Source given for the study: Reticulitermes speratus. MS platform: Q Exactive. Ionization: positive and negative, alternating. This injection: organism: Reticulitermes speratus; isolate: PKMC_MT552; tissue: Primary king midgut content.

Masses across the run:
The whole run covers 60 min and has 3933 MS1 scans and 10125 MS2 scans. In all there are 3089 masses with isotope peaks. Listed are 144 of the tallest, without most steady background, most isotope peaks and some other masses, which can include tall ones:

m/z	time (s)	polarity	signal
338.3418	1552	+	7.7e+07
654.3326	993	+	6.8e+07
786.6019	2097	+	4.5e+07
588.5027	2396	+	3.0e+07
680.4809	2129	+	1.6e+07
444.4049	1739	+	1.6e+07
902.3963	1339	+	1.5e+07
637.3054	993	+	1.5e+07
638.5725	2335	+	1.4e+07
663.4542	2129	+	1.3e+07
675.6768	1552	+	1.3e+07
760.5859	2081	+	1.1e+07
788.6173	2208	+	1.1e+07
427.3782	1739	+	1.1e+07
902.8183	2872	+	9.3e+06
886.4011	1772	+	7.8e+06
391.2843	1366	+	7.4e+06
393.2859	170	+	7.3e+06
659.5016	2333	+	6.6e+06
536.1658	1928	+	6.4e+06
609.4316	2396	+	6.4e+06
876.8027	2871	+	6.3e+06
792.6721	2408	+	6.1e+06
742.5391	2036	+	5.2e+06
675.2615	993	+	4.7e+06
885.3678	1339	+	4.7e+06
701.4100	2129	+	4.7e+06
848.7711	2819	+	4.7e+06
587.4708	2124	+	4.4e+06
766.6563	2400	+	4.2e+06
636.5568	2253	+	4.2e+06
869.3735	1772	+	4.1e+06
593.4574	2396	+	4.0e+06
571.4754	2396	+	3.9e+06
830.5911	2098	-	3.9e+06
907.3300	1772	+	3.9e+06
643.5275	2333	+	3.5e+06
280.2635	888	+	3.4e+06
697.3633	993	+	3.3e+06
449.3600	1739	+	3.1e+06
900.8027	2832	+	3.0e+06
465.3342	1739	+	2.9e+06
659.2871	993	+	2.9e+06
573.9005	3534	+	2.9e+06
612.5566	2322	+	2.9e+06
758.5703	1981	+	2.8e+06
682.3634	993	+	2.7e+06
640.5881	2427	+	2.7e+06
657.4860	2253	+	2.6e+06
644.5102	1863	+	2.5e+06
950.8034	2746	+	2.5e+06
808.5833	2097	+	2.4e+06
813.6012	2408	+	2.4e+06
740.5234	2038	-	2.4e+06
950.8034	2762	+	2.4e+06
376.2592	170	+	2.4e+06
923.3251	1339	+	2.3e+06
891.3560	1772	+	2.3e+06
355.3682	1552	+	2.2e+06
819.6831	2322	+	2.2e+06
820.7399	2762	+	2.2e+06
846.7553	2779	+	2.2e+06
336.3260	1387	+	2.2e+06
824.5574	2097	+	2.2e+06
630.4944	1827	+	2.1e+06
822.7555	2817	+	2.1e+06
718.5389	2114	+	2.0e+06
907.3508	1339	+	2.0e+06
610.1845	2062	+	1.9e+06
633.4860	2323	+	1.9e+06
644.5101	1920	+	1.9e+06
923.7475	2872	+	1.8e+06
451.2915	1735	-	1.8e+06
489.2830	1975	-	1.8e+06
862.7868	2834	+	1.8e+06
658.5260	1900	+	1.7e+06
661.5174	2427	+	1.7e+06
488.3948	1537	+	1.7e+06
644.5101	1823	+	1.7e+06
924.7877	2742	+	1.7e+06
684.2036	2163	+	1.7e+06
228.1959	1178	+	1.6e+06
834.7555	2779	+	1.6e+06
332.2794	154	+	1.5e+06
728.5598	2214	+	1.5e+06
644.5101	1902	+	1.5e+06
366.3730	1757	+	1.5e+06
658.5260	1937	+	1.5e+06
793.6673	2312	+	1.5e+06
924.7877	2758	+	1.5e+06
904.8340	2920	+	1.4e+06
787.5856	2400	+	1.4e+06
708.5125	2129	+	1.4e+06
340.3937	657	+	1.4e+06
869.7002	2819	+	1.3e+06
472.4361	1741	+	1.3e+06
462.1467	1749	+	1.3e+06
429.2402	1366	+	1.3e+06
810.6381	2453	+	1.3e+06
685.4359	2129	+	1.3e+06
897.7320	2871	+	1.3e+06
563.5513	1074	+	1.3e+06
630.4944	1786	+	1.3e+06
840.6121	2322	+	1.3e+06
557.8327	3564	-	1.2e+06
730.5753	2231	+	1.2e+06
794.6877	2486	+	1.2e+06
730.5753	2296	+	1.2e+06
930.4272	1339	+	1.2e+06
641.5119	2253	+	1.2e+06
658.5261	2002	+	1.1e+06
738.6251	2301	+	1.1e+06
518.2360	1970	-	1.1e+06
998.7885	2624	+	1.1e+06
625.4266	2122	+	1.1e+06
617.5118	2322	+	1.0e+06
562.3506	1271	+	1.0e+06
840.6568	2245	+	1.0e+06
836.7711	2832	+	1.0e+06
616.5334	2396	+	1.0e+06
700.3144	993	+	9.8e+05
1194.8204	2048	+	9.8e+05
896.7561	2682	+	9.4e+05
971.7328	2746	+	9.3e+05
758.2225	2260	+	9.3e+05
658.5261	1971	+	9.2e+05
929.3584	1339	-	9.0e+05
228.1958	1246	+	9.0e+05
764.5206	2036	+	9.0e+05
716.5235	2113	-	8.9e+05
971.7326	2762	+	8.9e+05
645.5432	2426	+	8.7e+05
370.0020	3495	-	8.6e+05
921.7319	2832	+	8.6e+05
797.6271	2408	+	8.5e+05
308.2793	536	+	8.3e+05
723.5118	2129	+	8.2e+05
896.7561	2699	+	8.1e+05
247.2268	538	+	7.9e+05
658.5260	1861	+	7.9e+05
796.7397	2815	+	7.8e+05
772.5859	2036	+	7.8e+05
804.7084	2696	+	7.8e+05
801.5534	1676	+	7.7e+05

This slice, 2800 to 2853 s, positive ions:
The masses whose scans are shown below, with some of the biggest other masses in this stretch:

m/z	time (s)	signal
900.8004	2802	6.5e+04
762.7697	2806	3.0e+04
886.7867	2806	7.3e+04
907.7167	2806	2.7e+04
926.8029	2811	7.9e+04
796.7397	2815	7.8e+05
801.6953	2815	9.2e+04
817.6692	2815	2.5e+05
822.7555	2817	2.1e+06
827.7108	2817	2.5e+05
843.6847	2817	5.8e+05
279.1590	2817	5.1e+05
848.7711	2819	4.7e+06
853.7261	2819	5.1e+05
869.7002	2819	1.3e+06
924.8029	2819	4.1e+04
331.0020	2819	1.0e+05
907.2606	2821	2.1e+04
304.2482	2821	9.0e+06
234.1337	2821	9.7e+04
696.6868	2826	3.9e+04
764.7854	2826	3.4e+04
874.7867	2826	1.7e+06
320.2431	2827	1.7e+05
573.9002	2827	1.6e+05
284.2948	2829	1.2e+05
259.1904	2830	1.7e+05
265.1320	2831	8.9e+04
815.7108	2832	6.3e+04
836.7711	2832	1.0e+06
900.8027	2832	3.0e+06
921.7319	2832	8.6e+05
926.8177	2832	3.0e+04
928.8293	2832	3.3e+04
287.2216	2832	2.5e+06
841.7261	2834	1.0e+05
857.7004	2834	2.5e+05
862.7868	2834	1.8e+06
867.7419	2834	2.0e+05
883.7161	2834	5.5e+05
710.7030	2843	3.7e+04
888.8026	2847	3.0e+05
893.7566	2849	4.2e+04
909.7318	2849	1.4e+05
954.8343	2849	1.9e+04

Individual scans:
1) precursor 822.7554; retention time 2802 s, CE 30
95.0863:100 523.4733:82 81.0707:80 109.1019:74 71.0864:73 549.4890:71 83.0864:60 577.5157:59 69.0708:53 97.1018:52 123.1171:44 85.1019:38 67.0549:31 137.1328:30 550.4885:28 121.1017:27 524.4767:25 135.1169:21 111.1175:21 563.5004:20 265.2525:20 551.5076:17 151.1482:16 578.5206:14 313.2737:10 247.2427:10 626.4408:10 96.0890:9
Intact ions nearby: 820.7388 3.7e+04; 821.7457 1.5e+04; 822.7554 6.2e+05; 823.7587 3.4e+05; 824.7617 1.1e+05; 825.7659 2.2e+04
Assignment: triacylglycerol; TG 48:1; C51H96O6; [M+NH4]+. Sum composition; the individual chains are not resolved.
Fragment ions:
- 67.0549: C5H7+
- 69.0708: C5H9+
- 71.0864: C5H11+
- 81.0707: C6H9+
- 83.0864: C6H11+
- 85.1019: C6H13+
- 95.0863: C7H11+
- 97.1018: C7H13+
- 109.1019: C8H13+
- 111.1175: C8H15+
- 121.1017: C9H13+
- 123.1171: C9H15+
- 135.1169: C10H15+
- 137.1328: C10H17+
- 151.1482: C11H19+
- 247.2427: C18H31+
- 265.2525: C18H33O+
- 313.2737: C19H37O3+
- 523.4733: C33H63O4+
- 549.4890: C35H65O4+

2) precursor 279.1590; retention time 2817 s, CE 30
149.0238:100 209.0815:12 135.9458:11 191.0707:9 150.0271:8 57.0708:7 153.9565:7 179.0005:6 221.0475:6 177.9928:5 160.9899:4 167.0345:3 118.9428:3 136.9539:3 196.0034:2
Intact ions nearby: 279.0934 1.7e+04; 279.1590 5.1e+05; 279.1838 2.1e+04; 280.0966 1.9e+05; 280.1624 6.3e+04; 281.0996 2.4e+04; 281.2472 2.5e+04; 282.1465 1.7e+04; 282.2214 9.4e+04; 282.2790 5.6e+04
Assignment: C16H23O4+; most likely C16H22O4 as [M+H]+. No structure assigned. Confidence 1.00.
Fragment ions:
- 57.0708: C4H9+
- 149.0238: C8H5O3+
- 191.0707: C11H11O3+
- 209.0815: C11H13O4+

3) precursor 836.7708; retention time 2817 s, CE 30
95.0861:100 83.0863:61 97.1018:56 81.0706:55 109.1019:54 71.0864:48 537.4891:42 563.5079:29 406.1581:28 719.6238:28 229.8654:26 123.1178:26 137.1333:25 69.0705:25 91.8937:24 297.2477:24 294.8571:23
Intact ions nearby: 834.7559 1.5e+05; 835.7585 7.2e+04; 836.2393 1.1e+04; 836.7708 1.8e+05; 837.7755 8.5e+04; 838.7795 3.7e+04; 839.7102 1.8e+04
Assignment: C52H102NO6+; most likely C52H98O6 as [M+NH4]+. No structure assigned. Confidence 1.00.
Fragment ions:
- 69.0705: C5H9+
- 71.0864: C5H11+
- 81.0706: C6H9+
- 83.0863: C6H11+
- 95.0861: C7H11+
- 97.1018: C7H13+
- 109.1019: C8H13+
- 123.1178: C9H15+
- 137.1333: C10H17+
- 537.4891: C34H65O4+

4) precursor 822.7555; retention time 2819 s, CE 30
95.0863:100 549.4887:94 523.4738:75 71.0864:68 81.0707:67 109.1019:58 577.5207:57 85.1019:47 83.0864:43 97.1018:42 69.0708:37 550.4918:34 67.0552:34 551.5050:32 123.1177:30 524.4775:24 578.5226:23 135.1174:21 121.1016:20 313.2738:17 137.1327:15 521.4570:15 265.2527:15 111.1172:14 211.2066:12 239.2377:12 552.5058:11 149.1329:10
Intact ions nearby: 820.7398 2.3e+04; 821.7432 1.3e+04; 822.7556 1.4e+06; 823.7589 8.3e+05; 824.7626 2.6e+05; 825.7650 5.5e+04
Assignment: [M+NH4]+ of TG 48:1, C51H96O6 (rule-based lipid annotation). Only the total of carbons and double bonds is known.
Fragment ions:
- 67.0552: C5H7+
- 69.0708: C5H9+
- 71.0864: C5H11+
- 81.0707: C6H9+
- 83.0864: C6H11+
- 85.1019: C6H13+
- 95.0863: C7H11+
- 97.1018: C7H13+
- 109.1019: C8H13+
- 111.1172: C8H15+
- 121.1016: C9H13+
- 123.1177: C9H15+
- 135.1174: C10H15+
- 137.1327: C10H17+
- 149.1329: C11H17+
- 211.2066: C14H27O+
- 239.2377: C16H31O+
- 265.2527: C18H33O+
- 313.2738: C19H37O3+
- 521.4570: C33H61O4+
- 523.4738: C33H63O4+
- 549.4887: C35H65O4+
- 551.5050: C35H67O4+
- 577.5207: C37H69O4+

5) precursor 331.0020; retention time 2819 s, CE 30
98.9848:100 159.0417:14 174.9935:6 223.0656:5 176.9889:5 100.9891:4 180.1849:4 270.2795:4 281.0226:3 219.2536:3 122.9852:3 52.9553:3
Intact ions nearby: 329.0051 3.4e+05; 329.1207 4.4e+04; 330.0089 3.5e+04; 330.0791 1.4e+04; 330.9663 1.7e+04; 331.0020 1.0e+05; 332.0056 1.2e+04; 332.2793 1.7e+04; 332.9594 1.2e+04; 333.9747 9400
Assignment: Reads as inorganic or metal-containing ion. This scan alone may not settle the call. Confidence 0.78.

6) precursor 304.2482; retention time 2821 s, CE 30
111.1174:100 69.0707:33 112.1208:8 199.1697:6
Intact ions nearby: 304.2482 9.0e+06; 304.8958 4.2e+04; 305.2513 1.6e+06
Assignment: [M+NH4]+ of C16H30O4, probably 2,2,4-Trimethyl-1,3-pentadienol diisobutyrate, CC(C)C(=O)OCC(C)(C)C(OC(=O)C(C)C)C(C)C. Confidence 0.87. Likely class: Carboxylic acids and derivatives.
Structure candidates for C16H30O4 [M+NH4]+, most likely first:
- 2,2,4-Trimethyl-1,3-pentadienol diisobutyrate, CC(C)C(=O)OCC(C)(C)C(OC(=O)C(C)C)C(C)C 87%
- (3-butanoyloxy-2,2,4-trimethylpentyl) butanoate, CCCC(=O)OCC(C)(C)C(OC(=O)CCC)C(C)C 4%
- not listed 9%
Fragment ions:
- 69.0707: C5H9+
- 111.1174: C8H15+
- 199.1697: C12H23O2+

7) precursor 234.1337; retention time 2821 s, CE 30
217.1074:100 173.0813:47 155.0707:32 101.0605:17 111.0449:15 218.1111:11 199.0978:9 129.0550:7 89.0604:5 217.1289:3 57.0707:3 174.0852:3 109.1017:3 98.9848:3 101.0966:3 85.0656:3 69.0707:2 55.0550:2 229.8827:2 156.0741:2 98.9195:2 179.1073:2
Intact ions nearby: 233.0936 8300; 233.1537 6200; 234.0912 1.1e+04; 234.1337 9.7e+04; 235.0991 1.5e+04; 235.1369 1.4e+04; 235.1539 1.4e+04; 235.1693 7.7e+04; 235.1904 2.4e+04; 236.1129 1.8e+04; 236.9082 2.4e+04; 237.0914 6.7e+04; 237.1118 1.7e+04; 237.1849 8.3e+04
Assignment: Ion formula C10H20NO5+; adduct and structure open. Confidence 1.00.
Fragment ions:
- 89.0604: C4H9O2+
- 101.0605: C5H9O2+
- 111.0449: C6H7O2+
- 129.0550: C6H9O3+
- 155.0707: C8H11O3+
- 173.0813: C8H13O4+
- 199.0978: C10H15O4+
- 217.1074: C10H17O5+

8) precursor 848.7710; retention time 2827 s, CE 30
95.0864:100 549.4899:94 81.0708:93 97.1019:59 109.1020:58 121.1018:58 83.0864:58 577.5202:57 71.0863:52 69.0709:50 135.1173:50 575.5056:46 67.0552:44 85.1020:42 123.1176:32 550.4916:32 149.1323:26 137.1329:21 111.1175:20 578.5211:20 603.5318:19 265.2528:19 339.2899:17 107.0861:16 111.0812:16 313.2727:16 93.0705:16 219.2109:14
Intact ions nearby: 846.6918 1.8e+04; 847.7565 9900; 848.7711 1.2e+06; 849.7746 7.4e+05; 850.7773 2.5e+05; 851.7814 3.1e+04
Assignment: Level 3: TG 50:2 | C53H98O6 | [M+NH4]+.
Fragment ions:
- 67.0552: C5H7+
- 69.0709: C5H9+
- 71.0863: C5H11+
- 81.0708: C6H9+
- 83.0864: C6H11+
- 85.1020: C6H13+
- 93.0705: C7H9+
- 95.0864: C7H11+
- 97.1019: C7H13+
- 107.0861: C8H11+
- 109.1020: C8H13+
- 111.0812: C7H11O+
- 111.1175: C8H15+
- 121.1018: C9H13+
- 123.1176: C9H15+
- 135.1173: C10H15+
- 137.1329: C10H17+
- 149.1323: C11H17+
- 219.2109: C16H27+
- 265.2528: C18H33O+
- 339.2899: C21H39O3+
- 549.4899: C35H65O4+
- 575.5056: C37H67O4+
- 577.5202: C37H69O4+

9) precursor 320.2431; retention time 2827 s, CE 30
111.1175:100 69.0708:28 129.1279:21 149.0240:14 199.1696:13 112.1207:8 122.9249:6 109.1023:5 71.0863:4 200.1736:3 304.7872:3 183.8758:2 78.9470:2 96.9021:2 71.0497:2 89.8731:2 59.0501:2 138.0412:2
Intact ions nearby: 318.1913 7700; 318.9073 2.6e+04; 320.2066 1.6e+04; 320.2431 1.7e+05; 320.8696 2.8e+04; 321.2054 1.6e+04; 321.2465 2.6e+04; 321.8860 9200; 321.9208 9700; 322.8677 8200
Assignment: C16H34NO5+; most likely C16H30O5 as [M+NH4]+. No structure assigned. Confidence 0.95.
Fragment ions:
- 69.0708: C5H9+
- 71.0863: C5H11+
- 109.1023: C8H13+
- 111.1175: C8H15+
- 129.1279: C8H17O+
- 199.1696: C12H23O2+

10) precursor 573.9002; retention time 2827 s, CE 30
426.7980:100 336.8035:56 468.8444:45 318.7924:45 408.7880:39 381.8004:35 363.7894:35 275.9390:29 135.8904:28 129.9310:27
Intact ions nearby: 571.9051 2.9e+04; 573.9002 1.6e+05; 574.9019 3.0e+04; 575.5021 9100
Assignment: Reads as inorganic or metal-containing ion. Confidence 0.80.

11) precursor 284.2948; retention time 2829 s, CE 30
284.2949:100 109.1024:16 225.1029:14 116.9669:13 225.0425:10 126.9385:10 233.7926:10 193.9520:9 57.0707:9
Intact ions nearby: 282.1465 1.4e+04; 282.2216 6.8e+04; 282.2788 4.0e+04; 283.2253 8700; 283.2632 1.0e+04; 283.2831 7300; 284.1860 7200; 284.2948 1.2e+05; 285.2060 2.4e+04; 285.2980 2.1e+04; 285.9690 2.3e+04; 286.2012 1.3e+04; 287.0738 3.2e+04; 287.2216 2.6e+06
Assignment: Ion formula probably C18H38NO+.

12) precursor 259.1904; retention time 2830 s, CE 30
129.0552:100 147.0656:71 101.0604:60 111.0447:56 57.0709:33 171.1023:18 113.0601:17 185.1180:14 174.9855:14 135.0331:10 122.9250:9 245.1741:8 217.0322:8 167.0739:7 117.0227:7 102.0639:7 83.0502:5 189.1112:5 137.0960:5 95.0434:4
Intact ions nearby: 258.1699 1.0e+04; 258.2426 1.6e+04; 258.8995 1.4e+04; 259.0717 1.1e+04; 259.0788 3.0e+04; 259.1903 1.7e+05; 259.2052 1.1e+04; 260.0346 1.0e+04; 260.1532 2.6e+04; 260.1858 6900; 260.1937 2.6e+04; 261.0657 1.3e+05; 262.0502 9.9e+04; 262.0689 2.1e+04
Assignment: Tentative: dibutyladipate (C14H26O4, [M+H]+), CCCCOC(=O)CCCCC(=O)OCCCC, or a close isomer.
Fragment ions:
- 83.0502: C5H7O+
- 101.0604: C5H9O2+
- 111.0447: C6H7O2+
- 129.0552: C6H9O3+
- 147.0656: C6H11O4+
- 185.1180: C10H17O3+

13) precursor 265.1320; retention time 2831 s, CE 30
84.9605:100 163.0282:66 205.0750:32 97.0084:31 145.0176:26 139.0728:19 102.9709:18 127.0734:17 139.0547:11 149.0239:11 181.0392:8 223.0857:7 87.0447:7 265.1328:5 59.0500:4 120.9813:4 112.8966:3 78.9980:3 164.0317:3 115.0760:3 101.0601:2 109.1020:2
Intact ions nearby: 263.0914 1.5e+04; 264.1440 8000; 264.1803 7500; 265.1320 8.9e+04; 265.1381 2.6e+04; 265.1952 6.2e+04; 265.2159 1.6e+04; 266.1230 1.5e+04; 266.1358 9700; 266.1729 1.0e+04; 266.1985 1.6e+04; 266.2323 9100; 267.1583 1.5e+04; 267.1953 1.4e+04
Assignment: No annotation. The spectrum may be mixed.

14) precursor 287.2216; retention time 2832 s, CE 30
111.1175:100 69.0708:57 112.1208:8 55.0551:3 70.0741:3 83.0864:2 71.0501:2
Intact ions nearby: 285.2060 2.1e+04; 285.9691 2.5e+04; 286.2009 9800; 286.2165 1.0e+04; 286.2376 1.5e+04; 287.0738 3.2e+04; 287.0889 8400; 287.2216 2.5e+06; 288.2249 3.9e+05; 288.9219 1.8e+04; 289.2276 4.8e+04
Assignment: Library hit: 2,2,4-Trimethyl-1,3-pentadienol diisobutyrate; C16H30O4; [M+H]+; CC(C)C(=O)OCC(C)(C)C(OC(=O)C(C)C)C(C)C.
Fragment ions:
- 55.0551: C4H7+
- 69.0708: C5H9+
- 71.0501: C4H7O+ (*C(=O)C(C)C)
- 111.1175: C8H15+

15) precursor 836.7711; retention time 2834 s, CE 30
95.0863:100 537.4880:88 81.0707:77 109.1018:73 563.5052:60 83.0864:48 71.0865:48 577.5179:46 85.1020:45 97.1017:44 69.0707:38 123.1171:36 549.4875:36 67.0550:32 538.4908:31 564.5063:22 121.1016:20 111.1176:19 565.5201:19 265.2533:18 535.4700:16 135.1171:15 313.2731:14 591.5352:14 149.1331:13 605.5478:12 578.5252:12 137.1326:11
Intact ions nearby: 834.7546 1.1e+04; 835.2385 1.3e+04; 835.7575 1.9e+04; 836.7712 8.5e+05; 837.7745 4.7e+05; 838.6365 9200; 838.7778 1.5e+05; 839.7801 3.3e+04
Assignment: triacylglycerol; TG 49:1; C52H98O6; [M+NH4]+.
Fragment ions:
- 67.0550: C5H7+
- 69.0707: C5H9+
- 71.0865: C5H11+
- 81.0707: C6H9+
- 83.0864: C6H11+
- 85.1020: C6H13+
- 95.0863: C7H11+
- 97.1017: C7H13+
- 109.1018: C8H13+
- 111.1176: C8H15+
- 121.1016: C9H13+
- 123.1171: C9H15+
- 135.1171: C10H15+
- 137.1326: C10H17+
- 149.1331: C11H17+
- 265.2533: C18H33O+
- 537.4880: C34H65O4+
- 563.5052: C36H67O4+
- 565.5201: C36H69O4+
- 591.5352: C38H71O4+

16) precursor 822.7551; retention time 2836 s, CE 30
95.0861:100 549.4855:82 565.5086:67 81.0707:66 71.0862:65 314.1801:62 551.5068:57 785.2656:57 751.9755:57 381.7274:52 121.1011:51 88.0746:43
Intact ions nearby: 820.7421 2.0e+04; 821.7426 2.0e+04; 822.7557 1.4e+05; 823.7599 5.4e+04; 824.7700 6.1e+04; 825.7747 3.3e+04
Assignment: Ion formula C51H100NO6+; adduct and structure open.

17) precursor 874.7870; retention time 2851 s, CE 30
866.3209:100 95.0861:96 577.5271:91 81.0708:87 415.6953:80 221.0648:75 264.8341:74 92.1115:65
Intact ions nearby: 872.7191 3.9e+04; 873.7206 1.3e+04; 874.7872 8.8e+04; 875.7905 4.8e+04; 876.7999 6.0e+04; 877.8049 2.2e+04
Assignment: Ion formula C55H104NO6+; adduct and structure open. This scan alone may not settle the call. Much of the strong signal is not assigned to this ion.

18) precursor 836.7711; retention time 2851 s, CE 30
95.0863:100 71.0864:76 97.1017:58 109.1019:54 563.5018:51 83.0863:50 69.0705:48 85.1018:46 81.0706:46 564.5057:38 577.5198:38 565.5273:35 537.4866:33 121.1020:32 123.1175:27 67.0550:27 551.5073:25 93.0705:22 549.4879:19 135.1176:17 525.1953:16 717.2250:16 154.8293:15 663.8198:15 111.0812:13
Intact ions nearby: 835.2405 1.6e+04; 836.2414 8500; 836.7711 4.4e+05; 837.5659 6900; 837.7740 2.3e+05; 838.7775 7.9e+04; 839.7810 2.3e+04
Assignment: triacylglycerol; TG 49:1; C52H98O6; [M+NH4]+.
Fragment ions:
- 67.0550: C5H7+
- 69.0705: C5H9+
- 71.0864: C5H11+
- 81.0706: C6H9+
- 83.0863: C6H11+
- 85.1018: C6H13+
- 93.0705: C7H9+
- 95.0863: C7H11+
- 97.1017: C7H13+
- 109.1019: C8H13+
- 111.0812: C7H11O+
- 121.1020: C9H13+
- 123.1175: C9H15+
- 135.1176: C10H15+
- 549.4879: C35H65O4+
- 577.5198: C37H69O4+

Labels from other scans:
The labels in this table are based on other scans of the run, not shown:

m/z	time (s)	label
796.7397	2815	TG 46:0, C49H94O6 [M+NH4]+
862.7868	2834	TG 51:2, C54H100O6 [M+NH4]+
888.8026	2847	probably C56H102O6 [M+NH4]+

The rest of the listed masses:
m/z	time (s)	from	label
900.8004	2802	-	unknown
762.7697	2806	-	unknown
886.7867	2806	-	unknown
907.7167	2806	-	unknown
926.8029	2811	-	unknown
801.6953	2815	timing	probably [M+Na]+ of the molecule that gives 796.7397 (TG 46:0)
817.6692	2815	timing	probably [M+K]+ of the molecule that gives 796.7397 (TG 46:0)
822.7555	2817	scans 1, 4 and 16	TG 48:1, C51H96O6 [M+NH4]+
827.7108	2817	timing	probably [M+Na]+ of the molecule that gives 822.7555 (TG 48:1)
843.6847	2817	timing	probably [M+K]+ of the molecule that gives 822.7555 (TG 48:1)
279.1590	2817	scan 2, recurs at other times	probably C16H22O4 [M+H]+ (perhaps background, or a peak's tail)
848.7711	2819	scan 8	TG 50:2, C53H98O6 [M+NH4]+
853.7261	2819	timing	probably [M+Na]+ of the molecule that gives 848.7711 (TG 50:2)
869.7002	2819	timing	probably [M+K]+ of the molecule that gives 848.7711 (TG 50:2)
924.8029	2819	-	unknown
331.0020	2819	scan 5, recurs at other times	probably an inorganic or metal-containing ion (perhaps background, or a peak's tail)
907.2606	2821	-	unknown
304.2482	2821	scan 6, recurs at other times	likely 2,2,4-Trimethyl-1,3-pentadienol diisobutyrate, C16H30O4 [M+NH4]+, usually a lab contaminant (perhaps background, or a peak's tail)
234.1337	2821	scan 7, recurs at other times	C10H20NO5+ (perhaps background, or a peak's tail)
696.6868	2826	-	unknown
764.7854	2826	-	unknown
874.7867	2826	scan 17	probably C55H104NO6+ (the spectrum may be mixed)
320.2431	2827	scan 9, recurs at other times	probably C16H30O5 [M+NH4]+ (perhaps background, or a peak's tail)
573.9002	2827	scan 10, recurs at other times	probably an inorganic or metal-containing ion (perhaps background, or a peak's tail)
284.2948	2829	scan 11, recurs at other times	tentatively C18H38NO+ (perhaps background, or a peak's tail)
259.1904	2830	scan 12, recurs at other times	tentatively dibutyladipate or an isomer, C14H26O4 [M+H]+, usually a lab contaminant (perhaps background, or a peak's tail)
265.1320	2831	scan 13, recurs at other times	unknown (perhaps background, or a peak's tail)
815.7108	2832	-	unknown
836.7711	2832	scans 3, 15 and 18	TG 49:1, C52H98O6 [M+NH4]+
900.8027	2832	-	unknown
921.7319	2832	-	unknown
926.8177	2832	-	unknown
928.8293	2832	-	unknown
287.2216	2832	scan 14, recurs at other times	putatively 2,2,4-Trimethyl-1,3-pentadienol diisobutyrate, C16H30O4 [M+H]+, usually a lab contaminant (perhaps background, or a peak's tail)
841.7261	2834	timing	probably [M+Na]+ of the molecule that gives 836.7711 (TG 49:1)
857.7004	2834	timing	probably [M+K]+ of the molecule that gives 836.7711 (TG 49:1)
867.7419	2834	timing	probably [M+Na]+ of the molecule that gives 862.7868 (TG 51:2)
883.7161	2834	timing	probably [M+K]+ of the molecule that gives 862.7868 (TG 51:2)
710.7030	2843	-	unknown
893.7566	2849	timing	probably [M+Na]+ of the molecule that gives 888.8026 (C56H102O6)
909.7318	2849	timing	probably [M+K]+ of the molecule that gives 888.8026 (C56H102O6)
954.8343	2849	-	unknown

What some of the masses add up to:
- At 2815 s, 3 masses probably come from one molecule, TG 46:0 (C49H94O6): 796.7397 [M+NH4]+, 801.6953 [M+Na]+ and 817.6692 [M+K]+.
- At 2817 s, 3 masses probably come from one molecule, TG 48:1 (C51H96O6): 822.7555 [M+NH4]+, 827.7108 [M+Na]+ and 843.6847 [M+K]+.
- At 2819 s, 3 masses probably come from one molecule, TG 50:2 (C53H98O6): 848.7711 [M+NH4]+, 853.7261 [M+Na]+ and 869.7002 [M+K]+.
- At 2832 s, 3 masses probably come from one molecule, TG 49:1 (C52H98O6): 836.7711 [M+NH4]+, 841.7261 [M+Na]+ and 857.7004 [M+K]+.
- At 2834 s, 3 masses probably come from one molecule, TG 51:2 (C54H100O6): 862.7868 [M+NH4]+, 867.7419 [M+Na]+ and 883.7161 [M+K]+.
- At 2847 s, 3 masses probably come from one molecule, C56H102O6: 888.8026 [M+NH4]+, 893.7566 [M+Na]+ and 909.7318 [M+K]+.